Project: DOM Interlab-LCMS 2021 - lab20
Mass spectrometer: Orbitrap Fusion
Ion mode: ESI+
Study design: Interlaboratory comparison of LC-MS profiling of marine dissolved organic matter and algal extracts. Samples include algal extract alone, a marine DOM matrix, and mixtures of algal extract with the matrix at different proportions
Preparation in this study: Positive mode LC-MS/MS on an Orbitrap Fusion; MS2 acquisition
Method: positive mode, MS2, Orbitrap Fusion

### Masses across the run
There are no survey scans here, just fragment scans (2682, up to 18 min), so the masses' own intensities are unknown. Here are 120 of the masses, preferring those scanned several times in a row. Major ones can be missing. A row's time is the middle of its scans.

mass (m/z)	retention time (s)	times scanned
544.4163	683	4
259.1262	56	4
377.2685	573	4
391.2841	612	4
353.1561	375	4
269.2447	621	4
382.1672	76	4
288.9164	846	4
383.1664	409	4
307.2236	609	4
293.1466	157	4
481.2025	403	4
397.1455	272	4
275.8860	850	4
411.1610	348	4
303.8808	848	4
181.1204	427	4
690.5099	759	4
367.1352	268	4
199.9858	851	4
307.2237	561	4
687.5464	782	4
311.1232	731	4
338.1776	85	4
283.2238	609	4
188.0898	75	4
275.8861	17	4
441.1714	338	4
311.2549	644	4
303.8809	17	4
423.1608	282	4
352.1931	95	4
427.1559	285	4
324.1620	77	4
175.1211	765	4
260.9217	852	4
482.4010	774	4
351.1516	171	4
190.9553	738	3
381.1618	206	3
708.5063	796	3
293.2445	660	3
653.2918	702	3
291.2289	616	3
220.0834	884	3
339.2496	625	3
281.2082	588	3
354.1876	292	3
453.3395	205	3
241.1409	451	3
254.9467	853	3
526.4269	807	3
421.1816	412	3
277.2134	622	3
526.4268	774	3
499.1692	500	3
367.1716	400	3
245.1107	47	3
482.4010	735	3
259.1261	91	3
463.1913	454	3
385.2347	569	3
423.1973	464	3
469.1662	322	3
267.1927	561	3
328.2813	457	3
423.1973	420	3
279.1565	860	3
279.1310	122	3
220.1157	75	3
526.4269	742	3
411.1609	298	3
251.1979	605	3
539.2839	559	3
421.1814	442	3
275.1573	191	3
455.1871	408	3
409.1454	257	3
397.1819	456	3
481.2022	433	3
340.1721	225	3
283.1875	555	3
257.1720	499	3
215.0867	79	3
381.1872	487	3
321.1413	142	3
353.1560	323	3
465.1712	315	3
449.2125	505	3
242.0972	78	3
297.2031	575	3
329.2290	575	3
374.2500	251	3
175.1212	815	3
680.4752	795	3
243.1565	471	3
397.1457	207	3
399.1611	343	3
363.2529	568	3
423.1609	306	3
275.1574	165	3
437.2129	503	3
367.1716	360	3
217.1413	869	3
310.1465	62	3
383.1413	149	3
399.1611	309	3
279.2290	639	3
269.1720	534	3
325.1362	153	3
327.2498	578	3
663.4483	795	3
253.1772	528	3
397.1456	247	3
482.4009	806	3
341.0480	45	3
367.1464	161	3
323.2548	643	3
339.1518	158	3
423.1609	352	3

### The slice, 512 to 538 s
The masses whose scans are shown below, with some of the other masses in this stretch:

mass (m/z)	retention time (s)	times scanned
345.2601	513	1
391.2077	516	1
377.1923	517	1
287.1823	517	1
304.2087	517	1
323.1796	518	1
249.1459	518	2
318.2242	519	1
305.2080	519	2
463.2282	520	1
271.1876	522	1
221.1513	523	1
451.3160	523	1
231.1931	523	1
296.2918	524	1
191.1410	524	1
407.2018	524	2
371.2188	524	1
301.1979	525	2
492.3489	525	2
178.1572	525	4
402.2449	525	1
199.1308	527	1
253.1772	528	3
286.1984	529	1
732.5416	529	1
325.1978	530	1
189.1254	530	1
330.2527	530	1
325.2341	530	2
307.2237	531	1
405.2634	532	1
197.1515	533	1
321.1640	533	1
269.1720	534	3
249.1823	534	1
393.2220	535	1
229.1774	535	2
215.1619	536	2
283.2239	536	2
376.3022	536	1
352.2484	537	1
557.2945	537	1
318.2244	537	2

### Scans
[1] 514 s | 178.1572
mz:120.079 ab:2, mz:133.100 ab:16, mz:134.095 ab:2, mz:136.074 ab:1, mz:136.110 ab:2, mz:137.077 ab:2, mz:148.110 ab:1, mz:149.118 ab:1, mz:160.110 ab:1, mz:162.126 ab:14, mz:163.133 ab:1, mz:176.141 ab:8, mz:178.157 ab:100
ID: Likely formula C12H19N ([M+H]+, ion C12H20N+). Estimated probability 0.98.
Candidates for C12H19N [M+H]+, with the chance of each:
2,6-Diisopropylaniline, CC(C)c1cccc(C(C)C)c1N 0.31
none of these 0.69
Peak formulas, by exact mass:
m/z 120.079 C8H10N+ loss of C4H10
m/z 133.100 C10H13+ loss of C2H7N
m/z 134.095 C9H12N+ loss of C3H8
m/z 136.110 C9H14N+ loss of C3H6
m/z 148.110 C10H14N+ loss of C2H6
m/z 162.126 C11H16N+ loss of CH4
m/z 178.157 C12H20N+ precursor

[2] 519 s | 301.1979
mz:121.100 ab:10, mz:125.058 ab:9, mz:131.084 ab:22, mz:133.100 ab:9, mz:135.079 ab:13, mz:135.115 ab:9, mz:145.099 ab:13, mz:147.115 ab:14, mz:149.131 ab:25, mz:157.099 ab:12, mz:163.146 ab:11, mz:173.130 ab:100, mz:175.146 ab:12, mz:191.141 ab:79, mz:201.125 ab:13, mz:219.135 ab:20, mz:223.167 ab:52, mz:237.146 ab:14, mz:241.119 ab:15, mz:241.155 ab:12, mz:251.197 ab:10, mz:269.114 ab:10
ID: Likely formula C16H28O5 ([M+H]+, ion C16H29O5+). Estimated probability 0.92.
Peak formulas, by exact mass:
m/z 121.100 C9H13+
m/z 125.058 C7H9O2+
m/z 131.084 C10H11+
m/z 133.100 C10H13+
m/z 135.079 C9H11O+
m/z 135.115 C10H15+
m/z 145.099 C11H13+
m/z 147.115 C11H15+
m/z 149.131 C11H17+
m/z 157.099 C12H13+
m/z 163.146 C12H19+
m/z 173.130 C13H17+
m/z 175.146 C13H19+
m/z 191.141 C13H19O+
m/z 201.125 C14H17O+
m/z 219.135 C14H19O2+
m/z 223.167 C14H23O2+ loss of C2H6O3
m/z 237.146 C14H21O3+

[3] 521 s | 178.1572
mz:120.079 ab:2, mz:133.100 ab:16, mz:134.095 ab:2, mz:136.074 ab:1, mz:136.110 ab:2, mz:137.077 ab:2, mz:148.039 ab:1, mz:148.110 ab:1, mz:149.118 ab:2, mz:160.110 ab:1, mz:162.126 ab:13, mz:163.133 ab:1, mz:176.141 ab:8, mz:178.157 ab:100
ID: Likely formula C12H19N ([M+H]+, ion C12H20N+). Estimated probability 0.98.
Candidates for C12H19N [M+H]+, with the chance of each:
2,6-Diisopropylaniline, CC(C)c1cccc(C(C)C)c1N 0.31
none of these 0.69
Peak formulas, by exact mass:
m/z 120.079 C8H10N+ loss of C4H10
m/z 133.100 C10H13+ loss of C2H7N
m/z 134.095 C9H12N+ loss of C3H8
m/z 136.110 C9H14N+ loss of C3H6
m/z 148.110 C10H14N+ loss of C2H6
m/z 149.118 C10H15N+•
m/z 162.126 C11H16N+ loss of CH4
m/z 178.157 C12H20N+ precursor

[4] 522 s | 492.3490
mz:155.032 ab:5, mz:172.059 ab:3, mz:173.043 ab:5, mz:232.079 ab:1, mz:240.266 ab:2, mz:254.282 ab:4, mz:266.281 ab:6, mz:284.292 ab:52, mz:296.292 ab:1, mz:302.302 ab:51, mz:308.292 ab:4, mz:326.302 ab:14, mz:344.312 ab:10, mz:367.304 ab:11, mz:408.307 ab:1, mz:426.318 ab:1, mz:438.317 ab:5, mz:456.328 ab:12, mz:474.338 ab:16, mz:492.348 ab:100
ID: Mass differences fit H2O to 474.338, 2 H2O to 456.328. Ranked ion formulas (unconfirmed): C25H50NO8+ 0.68; C26H54NO3S2+ 0.13. Top candidate: [M+H]+ of C25H49NO8. If C25H50NO8+: assigned product ions: 474.338 C25H48NO7+, 456.328 C25H46NO6+, 438.317 C25H44NO5+, 344.312 C20H42NO3+, 326.302 C20H40NO2+, 308.292 C20H38NO+, 302.302 C18H40NO2+, 284.292 C18H38NO+, 266.281 C18H36N+, 254.282 C17H36N+, 173.043 C7H9O5+, 172.059 C7H10NO4+, 155.032 C7H7O4+. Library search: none.

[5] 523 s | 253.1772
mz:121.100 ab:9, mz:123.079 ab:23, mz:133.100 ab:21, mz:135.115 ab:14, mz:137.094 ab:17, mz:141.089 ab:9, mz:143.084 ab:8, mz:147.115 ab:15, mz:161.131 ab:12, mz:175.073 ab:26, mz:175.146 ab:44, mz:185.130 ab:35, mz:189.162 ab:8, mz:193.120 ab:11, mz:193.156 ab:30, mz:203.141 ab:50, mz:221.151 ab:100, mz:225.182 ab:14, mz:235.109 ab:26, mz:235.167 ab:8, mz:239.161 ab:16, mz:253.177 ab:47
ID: Ion formula C15H25O3+; adduct and structure open. Estimated probability 1.00.
Peak formulas, by exact mass:
m/z 121.100 C9H13+
m/z 123.079 C8H11O+
m/z 133.100 C10H13+
m/z 135.115 C10H15+
m/z 137.094 C9H13O+
m/z 141.089 C8H13O2+
m/z 147.115 C11H15+
m/z 161.131 C12H17+ loss of C3H8O3
m/z 175.146 C13H19+ loss of C2H6O3
m/z 185.130 C14H17+
m/z 189.162 C14H21+ loss of CH2O2 + H2O
m/z 193.120 C12H17O2+ loss of C3H8O
m/z 193.156 C13H21O+ loss of C2H4O2
m/z 203.141 C14H19O+
m/z 221.151 C14H21O2+ loss of CH4O
m/z 225.182 C14H25O2+ loss of CO
m/z 235.167 C15H23O2+ loss of H2O
m/z 239.161 C14H23O3+ loss of CH2
m/z 253.177 C15H25O3+ precursor

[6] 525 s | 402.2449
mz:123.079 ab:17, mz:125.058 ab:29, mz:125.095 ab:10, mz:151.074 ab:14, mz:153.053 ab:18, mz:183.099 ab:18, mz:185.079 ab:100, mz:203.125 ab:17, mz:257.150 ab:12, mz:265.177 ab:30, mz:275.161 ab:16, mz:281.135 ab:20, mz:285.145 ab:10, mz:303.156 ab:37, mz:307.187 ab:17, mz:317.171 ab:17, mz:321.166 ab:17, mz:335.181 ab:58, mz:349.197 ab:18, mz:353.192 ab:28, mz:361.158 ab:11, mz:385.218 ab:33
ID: Likely formula C20H32O7 ([M+NH4]+, ion C20H36NO7+). Estimated probability 0.96.
Peak formulas, by exact mass:
m/z 123.079 C8H11O+
m/z 125.058 C7H9O2+
m/z 125.095 C8H13O+
m/z 151.074 C9H11O2+
m/z 153.053 C8H9O3+
m/z 183.099 C10H15O3+
m/z 185.079 C9H13O4+
m/z 203.125 C10H19O4+
m/z 257.150 C17H21O2+
m/z 265.177 C16H25O3+
m/z 275.161 C17H23O3+
m/z 285.145 C18H21O3+
m/z 303.156 C18H23O4+
m/z 307.187 C18H27O4+
m/z 317.171 C19H25O4+
m/z 321.166 C18H25O5+
m/z 335.181 C19H27O5+
m/z 349.197 C20H29O5+ loss of 2 H2O + NH3
m/z 353.192 C19H29O6+
m/z 385.218 C20H33O7+ loss of NH3

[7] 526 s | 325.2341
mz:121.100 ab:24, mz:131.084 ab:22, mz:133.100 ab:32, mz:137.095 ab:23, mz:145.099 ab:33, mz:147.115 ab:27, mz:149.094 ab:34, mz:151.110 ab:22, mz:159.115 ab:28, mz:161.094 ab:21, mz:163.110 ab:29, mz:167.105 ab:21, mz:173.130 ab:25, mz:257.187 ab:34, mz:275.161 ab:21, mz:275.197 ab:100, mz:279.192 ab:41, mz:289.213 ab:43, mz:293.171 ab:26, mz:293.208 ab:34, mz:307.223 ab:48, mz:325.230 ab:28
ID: Ion formula C19H33O4+; adduct and structure open. Estimated probability 0.97.
Peak formulas, by exact mass:
m/z 121.100 C9H13+
m/z 131.084 C10H11+
m/z 133.100 C10H13+
m/z 137.095 C9H13O+
m/z 145.099 C11H13+
m/z 147.115 C11H15+
m/z 149.094 C10H13O+
m/z 151.110 C10H15O+
m/z 159.115 C12H15+
m/z 161.094 C11H13O+
m/z 163.110 C11H15O+
m/z 167.105 C10H15O2+
m/z 173.130 C13H17+
m/z 257.187 C18H25O+
m/z 275.197 C18H27O2+
m/z 279.192 C17H27O3+ loss of C2H6O
m/z 289.213 C19H29O2+ loss of 2 H2O
m/z 293.208 C18H29O3+ loss of CH4O
m/z 307.223 C19H31O3+ loss of H2O
m/z 325.230 C19H33O4+ precursor

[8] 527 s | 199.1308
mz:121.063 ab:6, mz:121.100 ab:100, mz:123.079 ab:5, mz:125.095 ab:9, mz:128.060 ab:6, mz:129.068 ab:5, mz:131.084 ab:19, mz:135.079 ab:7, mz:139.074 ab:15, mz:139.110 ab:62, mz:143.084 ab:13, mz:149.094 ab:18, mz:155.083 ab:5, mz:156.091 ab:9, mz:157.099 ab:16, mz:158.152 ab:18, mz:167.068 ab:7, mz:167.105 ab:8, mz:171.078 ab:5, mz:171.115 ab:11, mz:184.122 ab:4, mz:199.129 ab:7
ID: Ion formula C11H19O3+; adduct and structure open. Estimated probability 0.98.
Peak formulas, by exact mass:
m/z 121.063 C8H9O+
m/z 121.100 C9H13+ loss of C2H6O3
m/z 123.079 C8H11O+ loss of C3H8O2
m/z 125.095 C8H13O+ loss of C3H6O2
m/z 129.068 C10H9+
m/z 131.084 C10H11+
m/z 135.079 C9H11O+
m/z 139.074 C8H11O2+ loss of C3H8O
m/z 139.110 C9H15O+ loss of C2H4O2
m/z 149.094 C10H13O+
m/z 167.105 C10H15O2+ loss of CH4O
m/z 199.129 C11H19O3+ precursor

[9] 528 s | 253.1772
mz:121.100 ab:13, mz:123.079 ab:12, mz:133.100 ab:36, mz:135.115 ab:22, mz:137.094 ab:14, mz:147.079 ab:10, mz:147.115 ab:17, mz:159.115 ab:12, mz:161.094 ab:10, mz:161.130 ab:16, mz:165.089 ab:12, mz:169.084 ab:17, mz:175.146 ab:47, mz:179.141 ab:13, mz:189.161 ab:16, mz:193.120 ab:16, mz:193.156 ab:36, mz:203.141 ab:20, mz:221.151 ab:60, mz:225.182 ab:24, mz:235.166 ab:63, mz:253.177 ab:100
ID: Ion formula C15H25O3+; adduct and structure open. Estimated probability 1.00.
Peak formulas, by exact mass:
m/z 121.100 C9H13+
m/z 123.079 C8H11O+
m/z 133.100 C10H13+
m/z 135.115 C10H15+
m/z 137.094 C9H13O+
m/z 147.115 C11H15+
m/z 159.115 C12H15+
m/z 161.130 C12H17+ loss of C3H8O3
m/z 165.089 C10H13O2+ loss of C5H12O
m/z 169.084 C9H13O3+ loss of C6H12
m/z 175.146 C13H19+ loss of C2H6O3
m/z 179.141 C12H19O+ loss of C3H6O2
m/z 189.161 C14H21+ loss of CH2O2 + H2O
m/z 193.120 C12H17O2+ loss of C3H8O
m/z 193.156 C13H21O+ loss of C2H4O2
m/z 203.141 C14H19O+
m/z 221.151 C14H21O2+ loss of CH4O
m/z 225.182 C14H25O2+ loss of CO
m/z 235.166 C15H23O2+ loss of H2O
m/z 253.177 C15H25O3+ precursor

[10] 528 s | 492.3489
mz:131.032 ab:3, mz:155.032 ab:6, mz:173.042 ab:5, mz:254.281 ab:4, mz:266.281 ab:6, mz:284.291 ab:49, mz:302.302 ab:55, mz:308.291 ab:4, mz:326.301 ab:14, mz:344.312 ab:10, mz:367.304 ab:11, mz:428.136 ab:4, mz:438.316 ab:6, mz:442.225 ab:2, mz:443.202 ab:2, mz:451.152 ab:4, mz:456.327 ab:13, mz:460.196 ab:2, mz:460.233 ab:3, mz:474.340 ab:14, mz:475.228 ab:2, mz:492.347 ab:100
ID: C25H50NO8+ fits the precursor's mass; [M+H]+ of C25H49NO8. Structure not assigned.
Peak formulas, by exact mass:
m/z 131.032 C5H7O4+
m/z 155.032 C7H7O4+
m/z 173.042 C7H9O5+
m/z 254.281 C17H36N+
m/z 266.281 C18H36N+
m/z 284.291 C18H38NO+
m/z 302.302 C18H40NO2+
m/z 308.291 C20H38NO+
m/z 326.301 C20H40NO2+
m/z 344.312 C20H42NO3+
m/z 438.316 C25H44NO5+ loss of 3 H2O
m/z 456.327 C25H46NO6+ loss of 2 H2O
m/z 492.347 C25H50NO8+ precursor

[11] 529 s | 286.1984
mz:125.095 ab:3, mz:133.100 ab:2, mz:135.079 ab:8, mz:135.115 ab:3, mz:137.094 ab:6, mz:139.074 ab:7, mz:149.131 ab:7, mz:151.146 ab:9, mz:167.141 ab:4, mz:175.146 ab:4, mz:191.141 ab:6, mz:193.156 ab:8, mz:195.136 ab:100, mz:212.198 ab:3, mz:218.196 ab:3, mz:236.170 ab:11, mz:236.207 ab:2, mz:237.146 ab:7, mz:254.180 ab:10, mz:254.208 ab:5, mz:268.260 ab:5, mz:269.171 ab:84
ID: Ion formula C15H28NO4+; adduct and structure open. Estimated probability 1.00.
Peak formulas, by exact mass:
m/z 135.079 C9H11O+
m/z 137.094 C9H13O+
m/z 139.074 C8H11O2+
m/z 149.131 C11H17+
m/z 151.146 C11H19+
m/z 167.141 C11H19O+
m/z 191.141 C13H19O+
m/z 193.156 C13H21O+ loss of C2H7NO3
m/z 195.136 C12H19O2+ loss of C3H9NO2
m/z 237.146 C14H21O3+
m/z 269.171 C15H25O4+ loss of NH3

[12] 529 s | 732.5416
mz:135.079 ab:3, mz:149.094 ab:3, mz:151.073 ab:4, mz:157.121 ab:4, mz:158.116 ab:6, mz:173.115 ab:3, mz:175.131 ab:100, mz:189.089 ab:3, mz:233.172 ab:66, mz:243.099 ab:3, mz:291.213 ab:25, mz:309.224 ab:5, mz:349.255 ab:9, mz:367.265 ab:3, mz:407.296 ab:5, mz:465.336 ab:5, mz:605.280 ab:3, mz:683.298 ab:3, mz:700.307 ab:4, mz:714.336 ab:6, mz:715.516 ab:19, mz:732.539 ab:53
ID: Small ions: 158.116 C8H16NO2+. Ranked ion formulas (unconfirmed): C40H75N3NaO7+ 0.12. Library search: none.

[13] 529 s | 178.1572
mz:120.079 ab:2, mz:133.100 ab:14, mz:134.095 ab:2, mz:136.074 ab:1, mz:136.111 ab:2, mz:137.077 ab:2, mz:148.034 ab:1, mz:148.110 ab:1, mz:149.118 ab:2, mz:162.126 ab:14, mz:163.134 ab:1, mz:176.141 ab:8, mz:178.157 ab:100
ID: Likely formula C12H19N ([M+H]+, ion C12H20N+). Estimated probability 0.98. Likely class: Benzene and substituted derivatives.
Candidates for C12H19N [M+H]+, with the chance of each:
2,6-Diisopropylaniline, CC(C)c1cccc(C(C)C)c1N 0.31
none of these 0.69
Peak formulas, by exact mass:
m/z 120.079 C8H10N+ loss of C4H10
m/z 133.100 C10H13+ loss of C2H7N
m/z 134.095 C9H12N+ loss of C3H8
m/z 136.111 C9H14N+ loss of C3H6
m/z 148.110 C10H14N+ loss of C2H6
m/z 149.118 C10H15N+•
m/z 162.126 C11H16N+ loss of CH4
m/z 178.157 C12H20N+ precursor

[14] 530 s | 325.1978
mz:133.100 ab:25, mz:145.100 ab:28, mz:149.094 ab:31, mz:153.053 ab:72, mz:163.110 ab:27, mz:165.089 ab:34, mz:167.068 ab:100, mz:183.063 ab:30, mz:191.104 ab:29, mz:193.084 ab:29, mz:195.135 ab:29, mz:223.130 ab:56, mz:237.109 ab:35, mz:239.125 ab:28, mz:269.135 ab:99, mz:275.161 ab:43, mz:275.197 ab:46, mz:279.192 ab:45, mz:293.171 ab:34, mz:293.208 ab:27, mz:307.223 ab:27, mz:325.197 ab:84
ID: Ion formula C18H29O5+; adduct and structure open. Estimated probability 1.00.
Peak formulas, by exact mass:
m/z 133.100 C10H13+
m/z 145.100 C11H13+
m/z 149.094 C10H13O+
m/z 153.053 C8H9O3+
m/z 163.110 C11H15O+
m/z 165.089 C10H13O2+
m/z 167.068 C9H11O3+
m/z 183.063 C9H11O4+
m/z 191.104 C12H15O2+
m/z 193.084 C11H13O3+
m/z 195.135 C12H19O2+
m/z 223.130 C13H19O3+
m/z 237.109 C13H17O4+ loss of C5H12O
m/z 239.125 C13H19O4+ loss of C5H10O
m/z 269.135 C14H21O5+ loss of C4H8
m/z 275.161 C17H23O3+
m/z 279.192 C17H27O3+ loss of CH2O2
m/z 293.171 C17H25O4+ loss of CH4O
m/z 325.197 C18H29O5+ precursor

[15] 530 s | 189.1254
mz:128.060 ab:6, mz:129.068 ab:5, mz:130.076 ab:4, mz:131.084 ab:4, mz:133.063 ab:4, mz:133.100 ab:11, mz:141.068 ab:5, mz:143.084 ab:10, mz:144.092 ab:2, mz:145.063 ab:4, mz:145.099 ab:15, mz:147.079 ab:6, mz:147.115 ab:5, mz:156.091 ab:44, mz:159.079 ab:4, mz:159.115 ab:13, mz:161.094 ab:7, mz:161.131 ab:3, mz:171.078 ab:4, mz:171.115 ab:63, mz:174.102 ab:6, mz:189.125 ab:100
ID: Ion formula C13H17O+; adduct and structure open. Estimated probability 1.00.
Peak formulas, by exact mass:
m/z 129.068 C10H9+ loss of C3H8O
m/z 131.084 C10H11+ loss of C3H6O
m/z 133.063 C9H9O+ loss of C4H8
m/z 133.100 C10H13+ loss of C3H4O
m/z 141.068 C11H9+
m/z 143.084 C11H11+ loss of C2H6O
m/z 145.063 C10H9O+ loss of C3H8
m/z 145.099 C11H13+ loss of C2H4O
m/z 147.079 C10H11O+ loss of C3H6
m/z 147.115 C11H15+ loss of C2H2O
m/z 156.091 C12H12+•
m/z 159.079 C11H11O+ loss of C2H6
m/z 159.115 C12H15+ loss of CH2O
m/z 161.094 C11H13O+ loss of C2H4
m/z 161.131 C12H17+ loss of CO
m/z 171.115 C13H15+ loss of H2O
m/z 189.125 C13H17O+ precursor

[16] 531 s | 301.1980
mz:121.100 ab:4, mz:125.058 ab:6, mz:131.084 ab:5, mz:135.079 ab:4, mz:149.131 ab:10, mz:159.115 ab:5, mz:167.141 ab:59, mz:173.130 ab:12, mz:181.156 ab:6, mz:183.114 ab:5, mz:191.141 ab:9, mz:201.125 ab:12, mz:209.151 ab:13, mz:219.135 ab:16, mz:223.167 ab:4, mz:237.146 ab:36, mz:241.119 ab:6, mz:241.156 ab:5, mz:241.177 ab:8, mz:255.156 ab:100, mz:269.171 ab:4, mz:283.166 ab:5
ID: Likely formula C16H28O5 ([M+H]+, ion C16H29O5+). Estimated probability 0.85.
Peak formulas, by exact mass:
m/z 121.100 C9H13+
m/z 125.058 C7H9O2+
m/z 131.084 C10H11+
m/z 135.079 C9H11O+
m/z 149.131 C11H17+
m/z 159.115 C12H15+
m/z 167.141 C11H19O+
m/z 173.130 C13H17+
m/z 181.156 C12H21O+
m/z 183.114 C14H15+
m/z 191.141 C13H19O+
m/z 201.125 C14H17O+
m/z 209.151 C13H21O2+ loss of C3H8O3
m/z 219.135 C14H19O2+
m/z 237.146 C14H21O3+
m/z 241.177 C14H25O3+ loss of C2H4O2
m/z 255.156 C14H23O4+ loss of C2H6O
m/z 269.171 C15H25O4+ loss of CH4O

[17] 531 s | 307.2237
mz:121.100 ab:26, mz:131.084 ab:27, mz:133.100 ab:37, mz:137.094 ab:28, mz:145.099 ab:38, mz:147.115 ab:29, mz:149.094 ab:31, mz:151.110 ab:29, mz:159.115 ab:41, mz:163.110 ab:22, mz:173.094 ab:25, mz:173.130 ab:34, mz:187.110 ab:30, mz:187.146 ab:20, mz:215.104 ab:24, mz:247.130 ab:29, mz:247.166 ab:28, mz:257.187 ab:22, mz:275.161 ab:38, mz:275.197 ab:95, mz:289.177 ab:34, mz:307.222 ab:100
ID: Ion formula C19H31O3+; adduct and structure open. Estimated probability 0.99.
Peak formulas, by exact mass:
m/z 121.100 C9H13+
m/z 131.084 C10H11+
m/z 133.100 C10H13+
m/z 137.094 C9H13O+
m/z 145.099 C11H13+
m/z 147.115 C11H15+
m/z 149.094 C10H13O+
m/z 151.110 C10H15O+
m/z 159.115 C12H15+
m/z 163.110 C11H15O+
m/z 173.130 C13H17+
m/z 187.146 C14H19+
m/z 247.166 C16H23O2+ loss of C3H8O
m/z 257.187 C18H25O+
m/z 275.197 C18H27O2+ loss of CH4O
m/z 307.222 C19H31O3+ precursor

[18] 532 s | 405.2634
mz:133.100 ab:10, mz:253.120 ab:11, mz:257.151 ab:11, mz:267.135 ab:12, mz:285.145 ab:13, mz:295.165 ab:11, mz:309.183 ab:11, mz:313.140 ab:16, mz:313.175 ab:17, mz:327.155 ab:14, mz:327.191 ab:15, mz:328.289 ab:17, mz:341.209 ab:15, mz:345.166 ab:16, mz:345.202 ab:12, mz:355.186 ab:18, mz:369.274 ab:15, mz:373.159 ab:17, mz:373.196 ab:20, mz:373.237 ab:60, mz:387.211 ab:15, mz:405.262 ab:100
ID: Mass differences fit CH4O to 373.237. Small ions: 133.100 C10H13+. Formula: undetermined. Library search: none.

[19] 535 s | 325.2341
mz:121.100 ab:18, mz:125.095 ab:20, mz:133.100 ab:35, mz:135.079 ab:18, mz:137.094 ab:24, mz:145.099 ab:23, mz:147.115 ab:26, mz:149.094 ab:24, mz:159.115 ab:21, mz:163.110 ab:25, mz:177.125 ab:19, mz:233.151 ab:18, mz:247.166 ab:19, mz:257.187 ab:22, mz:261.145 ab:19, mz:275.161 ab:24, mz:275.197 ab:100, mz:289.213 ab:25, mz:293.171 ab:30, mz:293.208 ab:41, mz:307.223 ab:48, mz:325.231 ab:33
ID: Ion formula C19H33O4+; adduct and structure open. Estimated probability 0.97.
Peak formulas, by exact mass:
m/z 121.100 C9H13+
m/z 125.095 C8H13O+
m/z 133.100 C10H13+
m/z 135.079 C9H11O+
m/z 137.094 C9H13O+
m/z 145.099 C11H13+
m/z 147.115 C11H15+
m/z 149.094 C10H13O+
m/z 159.115 C12H15+
m/z 163.110 C11H15O+
m/z 177.125 C12H17O+
m/z 247.166 C16H23O2+
m/z 257.187 C18H25O+
m/z 275.197 C18H27O2+
m/z 289.213 C19H29O2+ loss of 2 H2O
m/z 293.208 C18H29O3+ loss of CH4O
m/z 307.223 C19H31O3+ loss of H2O
m/z 325.231 C19H33O4+ precursor

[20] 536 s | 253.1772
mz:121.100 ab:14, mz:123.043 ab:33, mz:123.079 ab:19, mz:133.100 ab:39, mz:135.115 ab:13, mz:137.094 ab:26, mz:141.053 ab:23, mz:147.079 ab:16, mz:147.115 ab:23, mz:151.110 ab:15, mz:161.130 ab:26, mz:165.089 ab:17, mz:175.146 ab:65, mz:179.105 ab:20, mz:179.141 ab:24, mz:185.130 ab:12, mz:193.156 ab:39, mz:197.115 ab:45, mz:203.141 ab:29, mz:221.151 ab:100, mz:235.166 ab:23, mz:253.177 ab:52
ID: Likely formula C15H24O3 ([M+H]+, ion C15H25O3+). Estimated probability 0.86.
Peak formulas, by exact mass:
m/z 121.100 C9H13+
m/z 123.043 C7H7O2+
m/z 123.079 C8H11O+
m/z 133.100 C10H13+
m/z 135.115 C10H15+
m/z 137.094 C9H13O+
m/z 141.053 C7H9O3+
m/z 147.115 C11H15+
m/z 151.110 C10H15O+
m/z 161.130 C12H17+ loss of C3H8O3
m/z 165.089 C10H13O2+ loss of C5H12O
m/z 175.146 C13H19+ loss of C2H6O3
m/z 179.105 C11H15O2+ loss of C4H10O
m/z 179.141 C12H19O+ loss of C3H6O2
m/z 185.130 C14H17+
m/z 193.156 C13H21O+ loss of C2H4O2
m/z 197.115 C11H17O3+ loss of C4H8
m/z 203.141 C14H19O+
m/z 221.151 C14H21O2+ loss of CH4O
m/z 235.166 C15H23O2+ loss of H2O
m/z 253.177 C15H25O3+ precursor

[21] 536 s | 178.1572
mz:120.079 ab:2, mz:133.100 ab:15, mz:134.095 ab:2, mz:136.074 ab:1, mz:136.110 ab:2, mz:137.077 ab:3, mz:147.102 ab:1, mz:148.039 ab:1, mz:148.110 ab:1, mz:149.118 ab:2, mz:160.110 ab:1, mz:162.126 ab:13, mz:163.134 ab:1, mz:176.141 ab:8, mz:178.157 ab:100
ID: Likely formula C12H19N ([M+H]+, ion C12H20N+). Estimated probability 0.98. Likely class: Benzene and substituted derivatives.
Candidates for C12H19N [M+H]+, with the chance of each:
2,6-Diisopropylaniline, CC(C)c1cccc(C(C)C)c1N 0.31
none of these 0.69
Peak formulas, by exact mass:
m/z 120.079 C8H10N+ loss of C4H10
m/z 133.100 C10H13+ loss of C2H7N
m/z 134.095 C9H12N+ loss of C3H8
m/z 136.110 C9H14N+ loss of C3H6
m/z 148.110 C10H14N+ loss of C2H6
m/z 149.118 C10H15N+•
m/z 162.126 C11H16N+ loss of CH4
m/z 178.157 C12H20N+ precursor

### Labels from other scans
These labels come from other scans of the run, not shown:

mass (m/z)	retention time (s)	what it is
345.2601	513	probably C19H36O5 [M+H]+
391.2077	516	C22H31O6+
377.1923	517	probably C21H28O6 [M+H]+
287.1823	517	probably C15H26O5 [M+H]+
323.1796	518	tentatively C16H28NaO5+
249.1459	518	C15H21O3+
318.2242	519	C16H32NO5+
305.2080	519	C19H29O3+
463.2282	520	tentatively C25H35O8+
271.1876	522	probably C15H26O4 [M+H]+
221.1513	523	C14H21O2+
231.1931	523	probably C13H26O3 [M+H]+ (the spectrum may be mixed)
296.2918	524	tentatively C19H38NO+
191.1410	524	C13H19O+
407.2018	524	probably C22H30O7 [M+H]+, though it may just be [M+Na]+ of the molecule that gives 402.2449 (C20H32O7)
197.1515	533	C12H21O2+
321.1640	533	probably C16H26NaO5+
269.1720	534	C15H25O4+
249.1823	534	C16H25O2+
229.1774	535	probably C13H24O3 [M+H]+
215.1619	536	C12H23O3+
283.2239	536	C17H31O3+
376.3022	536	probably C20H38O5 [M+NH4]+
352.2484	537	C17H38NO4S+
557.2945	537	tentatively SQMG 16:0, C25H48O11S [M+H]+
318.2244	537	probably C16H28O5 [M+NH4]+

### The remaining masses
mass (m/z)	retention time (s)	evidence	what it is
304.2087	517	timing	probably [M+NH4]+ of the molecule that gives 287.1823 (C15H26O5)
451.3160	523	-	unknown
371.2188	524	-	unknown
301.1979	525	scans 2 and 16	probably C16H28O5 [M+H]+
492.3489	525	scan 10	probably C25H49NO8 [M+H]+
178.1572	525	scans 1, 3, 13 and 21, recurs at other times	probably C12H19N [M+H]+ (perhaps background, or a peak's tail)
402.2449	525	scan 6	probably C20H32O7 [M+NH4]+
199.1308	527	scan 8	C11H19O3+
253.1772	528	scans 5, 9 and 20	probably C15H24O3 [M+H]+
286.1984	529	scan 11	C15H28NO4+
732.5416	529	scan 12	unknown
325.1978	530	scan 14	C18H29O5+
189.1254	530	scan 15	C13H17O+
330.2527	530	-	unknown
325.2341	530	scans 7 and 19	C19H33O4+
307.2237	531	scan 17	C19H31O3+
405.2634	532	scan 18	unknown
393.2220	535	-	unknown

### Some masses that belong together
- At 517 s, 2 masses probably come from one molecule, C15H26O5: 287.1823 [M+H]+ and 304.2087 [M+NH4]+.